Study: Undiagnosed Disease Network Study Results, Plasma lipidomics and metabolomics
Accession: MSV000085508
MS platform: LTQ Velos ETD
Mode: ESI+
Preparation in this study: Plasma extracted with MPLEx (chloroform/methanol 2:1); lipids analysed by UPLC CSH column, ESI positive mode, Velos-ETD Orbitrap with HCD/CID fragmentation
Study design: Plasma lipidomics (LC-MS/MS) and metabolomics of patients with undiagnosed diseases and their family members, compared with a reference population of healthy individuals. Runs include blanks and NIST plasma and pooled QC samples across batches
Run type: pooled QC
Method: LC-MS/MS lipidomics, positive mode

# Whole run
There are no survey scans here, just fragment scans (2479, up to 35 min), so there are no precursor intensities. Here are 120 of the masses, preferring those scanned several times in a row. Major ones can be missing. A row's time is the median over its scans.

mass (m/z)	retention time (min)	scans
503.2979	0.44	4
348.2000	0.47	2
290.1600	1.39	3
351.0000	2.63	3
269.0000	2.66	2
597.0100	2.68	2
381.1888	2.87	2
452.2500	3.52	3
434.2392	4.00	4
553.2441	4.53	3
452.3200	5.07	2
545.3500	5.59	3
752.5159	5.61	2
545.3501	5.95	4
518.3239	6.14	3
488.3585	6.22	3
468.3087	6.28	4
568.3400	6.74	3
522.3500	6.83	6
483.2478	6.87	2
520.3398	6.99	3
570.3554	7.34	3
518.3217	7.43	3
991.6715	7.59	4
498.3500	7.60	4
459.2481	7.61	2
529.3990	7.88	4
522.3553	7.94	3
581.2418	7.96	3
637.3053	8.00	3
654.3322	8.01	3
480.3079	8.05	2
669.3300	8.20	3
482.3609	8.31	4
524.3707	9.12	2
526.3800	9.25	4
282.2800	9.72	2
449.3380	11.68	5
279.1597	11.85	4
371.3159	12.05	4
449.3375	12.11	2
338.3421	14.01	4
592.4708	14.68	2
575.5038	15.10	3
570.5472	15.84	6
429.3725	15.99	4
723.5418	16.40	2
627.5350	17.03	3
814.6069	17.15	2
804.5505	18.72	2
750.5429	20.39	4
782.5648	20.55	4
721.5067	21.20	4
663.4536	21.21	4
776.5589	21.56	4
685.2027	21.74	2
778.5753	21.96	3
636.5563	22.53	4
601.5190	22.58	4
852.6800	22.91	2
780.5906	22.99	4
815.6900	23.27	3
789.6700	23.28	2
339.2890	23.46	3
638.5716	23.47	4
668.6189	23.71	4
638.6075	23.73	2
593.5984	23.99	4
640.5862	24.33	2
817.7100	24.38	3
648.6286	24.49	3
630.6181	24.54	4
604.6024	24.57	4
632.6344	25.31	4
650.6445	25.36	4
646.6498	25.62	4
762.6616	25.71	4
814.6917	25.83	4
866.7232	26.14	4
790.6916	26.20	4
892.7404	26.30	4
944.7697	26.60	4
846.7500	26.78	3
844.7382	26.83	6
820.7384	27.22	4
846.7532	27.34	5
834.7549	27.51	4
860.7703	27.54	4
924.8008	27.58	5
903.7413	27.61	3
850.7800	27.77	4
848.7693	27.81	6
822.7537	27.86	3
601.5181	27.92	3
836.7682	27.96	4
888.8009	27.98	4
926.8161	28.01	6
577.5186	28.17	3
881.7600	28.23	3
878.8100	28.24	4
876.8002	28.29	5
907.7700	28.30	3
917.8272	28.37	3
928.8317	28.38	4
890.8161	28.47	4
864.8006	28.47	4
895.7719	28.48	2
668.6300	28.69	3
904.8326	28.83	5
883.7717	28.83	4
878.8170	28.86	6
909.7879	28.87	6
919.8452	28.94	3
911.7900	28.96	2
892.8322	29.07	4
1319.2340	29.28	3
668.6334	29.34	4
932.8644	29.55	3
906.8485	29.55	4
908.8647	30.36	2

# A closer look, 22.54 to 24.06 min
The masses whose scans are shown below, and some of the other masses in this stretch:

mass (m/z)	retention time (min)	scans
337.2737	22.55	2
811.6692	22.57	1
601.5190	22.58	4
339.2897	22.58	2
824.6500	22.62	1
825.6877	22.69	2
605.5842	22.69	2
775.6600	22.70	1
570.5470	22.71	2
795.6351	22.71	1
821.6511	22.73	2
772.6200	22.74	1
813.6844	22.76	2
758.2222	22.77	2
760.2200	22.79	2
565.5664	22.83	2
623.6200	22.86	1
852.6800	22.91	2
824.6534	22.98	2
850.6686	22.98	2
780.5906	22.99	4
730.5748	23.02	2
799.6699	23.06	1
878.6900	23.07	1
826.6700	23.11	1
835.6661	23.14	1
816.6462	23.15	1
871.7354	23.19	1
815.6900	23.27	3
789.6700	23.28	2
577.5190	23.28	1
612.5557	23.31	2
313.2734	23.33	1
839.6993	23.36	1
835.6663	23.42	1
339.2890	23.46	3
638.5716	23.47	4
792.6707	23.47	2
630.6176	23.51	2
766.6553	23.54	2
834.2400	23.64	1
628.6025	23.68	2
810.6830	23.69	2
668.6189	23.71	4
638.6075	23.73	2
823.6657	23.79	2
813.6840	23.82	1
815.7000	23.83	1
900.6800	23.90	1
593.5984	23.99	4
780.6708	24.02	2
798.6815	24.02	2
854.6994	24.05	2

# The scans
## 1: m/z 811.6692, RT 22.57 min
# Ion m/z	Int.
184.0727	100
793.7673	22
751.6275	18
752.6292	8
[M+H]+ of SM 42:3;O2, C47H91N2O6P (rule-based lipid annotation).
Annotated peaks:
m/z 751.6275 C45H86NO5P+•
m/z 184.0727 C5H15NO4P+

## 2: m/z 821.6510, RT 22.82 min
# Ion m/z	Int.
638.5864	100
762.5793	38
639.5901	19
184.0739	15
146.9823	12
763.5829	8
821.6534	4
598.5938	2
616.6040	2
Ion C46H91N2NaO6P+, likely [M+Na]+ of C46H91N2O6P; structure open. Likely class: Sphingolipids.
Annotated peaks:
m/z 821.6534 precursor
m/z 762.5793 C43H82NNaO6P+ loss of C3H9N
m/z 146.9823 C2H5NaO4P+

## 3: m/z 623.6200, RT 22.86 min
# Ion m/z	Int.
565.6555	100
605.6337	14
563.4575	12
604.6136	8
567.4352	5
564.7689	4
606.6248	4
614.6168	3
Reads as inorganic or metal-containing ion. This scan alone may not settle the call.

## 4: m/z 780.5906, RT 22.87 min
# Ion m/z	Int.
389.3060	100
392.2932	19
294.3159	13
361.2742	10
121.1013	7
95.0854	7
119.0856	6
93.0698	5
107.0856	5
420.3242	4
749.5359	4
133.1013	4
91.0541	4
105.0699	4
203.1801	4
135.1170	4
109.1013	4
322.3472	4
Ion formula C45H83NO7P+; adduct and structure open. Likely class: Glycerophospholipids.
Annotated peaks:
m/z 420.3242 C22H47NO4P+
m/z 389.3060 C25H41O3+
m/z 361.2742 C23H37O3+
m/z 294.3159 C20H40N+
m/z 203.1801 C15H23+
m/z 133.1013 C10H13+
m/z 121.1013 C9H13+
m/z 119.0856 C9H11+
m/z 107.0856 C8H11+
m/z 105.0699 C8H9+
m/z 95.0854 C7H11+
m/z 93.0698 C7H9+
m/z 91.0541 C7H7+

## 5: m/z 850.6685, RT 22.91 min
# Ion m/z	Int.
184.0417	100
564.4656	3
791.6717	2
Best ion formula, uncertain: C50H93NO7P+. This scan alone may not settle the call. Some main peaks are unassigned, so the spectrum may be mixed.

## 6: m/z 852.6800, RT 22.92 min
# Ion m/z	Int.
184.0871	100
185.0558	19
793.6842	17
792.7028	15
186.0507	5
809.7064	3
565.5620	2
Best ion formula, uncertain: C50H95NO7P+. This scan alone may not settle the call.

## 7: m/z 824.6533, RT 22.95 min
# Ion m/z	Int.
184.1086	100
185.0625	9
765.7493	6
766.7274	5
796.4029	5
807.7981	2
Best ion formula, uncertain: C48H91NO7P+.

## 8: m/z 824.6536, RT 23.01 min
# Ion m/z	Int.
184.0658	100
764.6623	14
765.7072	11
Tentatively the lipid PC 40:2 (C48H92NO8P, [M+H-H2O]+). This scan alone may not settle the call.

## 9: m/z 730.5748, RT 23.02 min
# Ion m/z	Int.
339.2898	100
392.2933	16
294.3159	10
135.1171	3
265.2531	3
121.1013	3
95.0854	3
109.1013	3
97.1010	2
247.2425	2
Ion formula C41H81NO7P+; adduct and structure open. Likely class: Glycerophospholipids.
Annotated peaks:
m/z 339.2898 C21H39O3+
m/z 294.3159 C20H40N+

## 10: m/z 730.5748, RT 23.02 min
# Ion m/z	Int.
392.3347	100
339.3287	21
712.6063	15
Ion formula C41H81NO7P+; adduct and structure open. This scan alone may not settle the call.

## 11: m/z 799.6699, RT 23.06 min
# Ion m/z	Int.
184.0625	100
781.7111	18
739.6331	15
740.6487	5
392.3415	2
Ion C46H92N2O6P+, likely [M+H]+ of C46H91N2O6P; structure open. This scan alone may not settle the call.
Annotated peaks:
m/z 184.0625 C11H8N2O+•

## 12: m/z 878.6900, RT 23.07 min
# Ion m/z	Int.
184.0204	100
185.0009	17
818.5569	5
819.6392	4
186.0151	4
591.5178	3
Best ion formula, uncertain: C52H95NO7P+. What was isolated is the M+2 isotope of that ion.

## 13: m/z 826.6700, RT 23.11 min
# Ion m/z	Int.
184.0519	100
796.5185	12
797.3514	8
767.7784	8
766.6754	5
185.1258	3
Probably PC O-40:3, C48H92NO7P, as [M+H]+. This scan alone may not settle the call.

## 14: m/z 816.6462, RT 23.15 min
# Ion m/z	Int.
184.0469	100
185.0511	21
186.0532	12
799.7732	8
Best ion formula, uncertain: C46H91NO8P+. This scan alone may not settle the call.

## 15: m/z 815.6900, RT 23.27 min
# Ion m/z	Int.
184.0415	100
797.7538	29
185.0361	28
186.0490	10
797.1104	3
Best ion formula, uncertain: C47H94N2O6P+. What was isolated is the M+2 isotope of that ion.

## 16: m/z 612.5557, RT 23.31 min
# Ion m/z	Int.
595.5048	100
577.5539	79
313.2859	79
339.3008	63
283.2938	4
Reads as inorganic or metal-containing ion.

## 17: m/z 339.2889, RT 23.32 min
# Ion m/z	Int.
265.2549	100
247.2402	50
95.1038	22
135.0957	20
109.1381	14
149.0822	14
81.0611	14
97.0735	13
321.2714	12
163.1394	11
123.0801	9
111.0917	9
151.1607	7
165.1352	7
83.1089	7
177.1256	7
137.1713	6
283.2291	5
Ion formula C21H39O3+; adduct and structure open. This scan alone may not settle the call.

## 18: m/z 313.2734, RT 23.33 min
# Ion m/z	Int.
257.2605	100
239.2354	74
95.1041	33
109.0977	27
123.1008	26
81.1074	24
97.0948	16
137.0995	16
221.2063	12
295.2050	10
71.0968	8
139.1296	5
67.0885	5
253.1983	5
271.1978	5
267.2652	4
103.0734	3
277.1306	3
Ion formula C19H37O3+; adduct and structure open. This scan alone may not settle the call.

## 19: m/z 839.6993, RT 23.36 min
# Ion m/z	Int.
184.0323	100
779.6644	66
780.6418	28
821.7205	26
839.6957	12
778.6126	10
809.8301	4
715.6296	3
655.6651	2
Best ion formula, uncertain: C49H96N2O6P+. This scan alone may not settle the call.

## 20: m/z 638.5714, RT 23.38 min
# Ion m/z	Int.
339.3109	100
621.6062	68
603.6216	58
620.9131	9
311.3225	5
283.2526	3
Best ion formula, uncertain: C39H76NO5+. This scan alone may not settle the call. Some main peaks are unassigned, so the spectrum may be mixed.

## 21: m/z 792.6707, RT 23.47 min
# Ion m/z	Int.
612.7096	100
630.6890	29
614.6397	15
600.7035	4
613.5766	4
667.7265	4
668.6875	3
Ion formula C48H90NO7+; adduct and structure open. This scan alone may not settle the call. Some main peaks are unassigned, so the spectrum may be mixed.

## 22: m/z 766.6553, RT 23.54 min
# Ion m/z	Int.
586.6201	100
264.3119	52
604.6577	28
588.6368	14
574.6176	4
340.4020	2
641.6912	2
Ion formula C46H88NO7+; adduct and structure open. This scan alone may not settle the call.

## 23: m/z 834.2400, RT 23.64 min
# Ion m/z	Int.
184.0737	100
Reads as siloxane background ion. This scan alone may not settle the call.

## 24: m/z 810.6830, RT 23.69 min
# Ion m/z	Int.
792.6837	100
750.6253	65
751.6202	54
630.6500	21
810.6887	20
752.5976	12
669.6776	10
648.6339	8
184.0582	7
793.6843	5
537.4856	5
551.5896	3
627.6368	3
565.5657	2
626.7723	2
Best ion formula, uncertain: C48H92NO8+. This scan alone may not settle the call.

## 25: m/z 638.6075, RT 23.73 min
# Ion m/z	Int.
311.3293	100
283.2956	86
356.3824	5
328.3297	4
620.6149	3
Best ion formula, uncertain: C40H80NO4+. This scan alone may not settle the call.

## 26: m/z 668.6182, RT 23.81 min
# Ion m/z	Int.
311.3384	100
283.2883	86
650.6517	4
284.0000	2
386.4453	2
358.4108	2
Best ion formula, uncertain: C41H82NO5+. This scan alone may not settle the call.

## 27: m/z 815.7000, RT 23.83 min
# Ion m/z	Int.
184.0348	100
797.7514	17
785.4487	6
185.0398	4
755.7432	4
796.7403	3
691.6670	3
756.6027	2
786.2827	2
Best ion formula, uncertain: C47H96N2O6P+.

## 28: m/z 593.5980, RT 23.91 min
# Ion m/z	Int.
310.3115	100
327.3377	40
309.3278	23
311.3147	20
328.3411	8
Likely CCCCCCCCCCCCCCCCCC(=O)NCCNC(=O)CCCCCCCCCCCCCCCCC or a close isomer (C38H76N2O2, [M+H]+). Likely class: Fatty Acyls.
Annotated peaks:
m/z 327.3377 C20H43N2O+
m/z 310.3115 C20H40NO+
m/z 309.3278 C20H41N2+

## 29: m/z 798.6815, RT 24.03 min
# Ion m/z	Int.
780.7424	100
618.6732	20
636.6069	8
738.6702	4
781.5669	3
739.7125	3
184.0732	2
Best ion formula, uncertain: C47H92NO8+. This scan alone may not settle the call. Some main peaks are unassigned, so the spectrum may be mixed.

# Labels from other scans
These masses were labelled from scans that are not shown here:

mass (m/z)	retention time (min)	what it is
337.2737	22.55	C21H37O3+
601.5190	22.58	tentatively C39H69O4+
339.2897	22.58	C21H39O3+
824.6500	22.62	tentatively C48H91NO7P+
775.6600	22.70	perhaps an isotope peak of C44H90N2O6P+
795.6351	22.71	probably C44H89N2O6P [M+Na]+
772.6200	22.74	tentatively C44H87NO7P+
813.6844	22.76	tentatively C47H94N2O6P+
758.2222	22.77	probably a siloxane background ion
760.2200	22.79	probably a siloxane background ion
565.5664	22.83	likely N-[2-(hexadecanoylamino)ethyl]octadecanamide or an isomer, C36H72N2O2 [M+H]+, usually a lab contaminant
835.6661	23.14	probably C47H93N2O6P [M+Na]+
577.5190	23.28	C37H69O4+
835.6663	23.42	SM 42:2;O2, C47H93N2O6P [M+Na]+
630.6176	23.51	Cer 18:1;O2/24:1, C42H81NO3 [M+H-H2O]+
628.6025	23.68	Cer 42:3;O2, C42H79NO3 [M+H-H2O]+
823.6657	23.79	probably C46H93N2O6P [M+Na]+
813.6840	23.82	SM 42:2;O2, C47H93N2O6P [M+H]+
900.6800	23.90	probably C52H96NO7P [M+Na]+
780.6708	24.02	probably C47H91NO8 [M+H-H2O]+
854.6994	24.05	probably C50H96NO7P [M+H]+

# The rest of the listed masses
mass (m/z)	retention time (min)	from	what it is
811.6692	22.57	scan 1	SM 42:3;O2, C47H91N2O6P [M+H]+
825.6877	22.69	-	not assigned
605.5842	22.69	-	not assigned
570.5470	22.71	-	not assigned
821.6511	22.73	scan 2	probably C46H91N2O6P [M+Na]+
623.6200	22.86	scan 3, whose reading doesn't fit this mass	not assigned
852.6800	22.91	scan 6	tentatively C50H95NO7P+
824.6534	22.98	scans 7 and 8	tentatively PC 40:2, C48H92NO8P [M+H-H2O]+
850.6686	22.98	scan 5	tentatively C50H93NO7P+ (the spectrum may be mixed)
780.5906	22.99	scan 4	C45H83NO7P+
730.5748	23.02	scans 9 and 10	C41H81NO7P+
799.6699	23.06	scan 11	probably C46H91N2O6P [M+H]+
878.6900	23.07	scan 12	perhaps an isotope peak of C52H95NO7P+
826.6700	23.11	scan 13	likely PC O-40:3, C48H92NO7P [M+H]+
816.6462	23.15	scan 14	tentatively C46H91NO8P+
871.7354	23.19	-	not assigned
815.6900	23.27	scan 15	perhaps an isotope peak of C47H94N2O6P+
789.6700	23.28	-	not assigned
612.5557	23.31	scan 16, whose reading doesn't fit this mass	not assigned
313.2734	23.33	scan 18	probably C19H37O3+
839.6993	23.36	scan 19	tentatively C49H96N2O6P+
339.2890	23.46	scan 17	probably C21H39O3+
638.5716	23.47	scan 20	tentatively C39H76NO5+ (the spectrum may be mixed)
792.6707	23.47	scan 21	probably C48H90NO7+ (the spectrum may be mixed)
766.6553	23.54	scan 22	probably C46H88NO7+
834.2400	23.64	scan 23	probably a siloxane background ion
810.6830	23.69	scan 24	tentatively C48H92NO8+
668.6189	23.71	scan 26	tentatively C41H82NO5+
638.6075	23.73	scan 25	tentatively C40H80NO4+
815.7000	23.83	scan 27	tentatively C47H96N2O6P+
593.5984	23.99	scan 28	likely CCCCCCCCCCCCCCCCCC(=O)NCCNC(=O)CCCCCCCCCCCCCCCCC or an isomer, C38H76N2O2 [M+H]+, usually a lab contaminant
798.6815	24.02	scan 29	tentatively C47H92NO8+ (the spectrum may be mixed)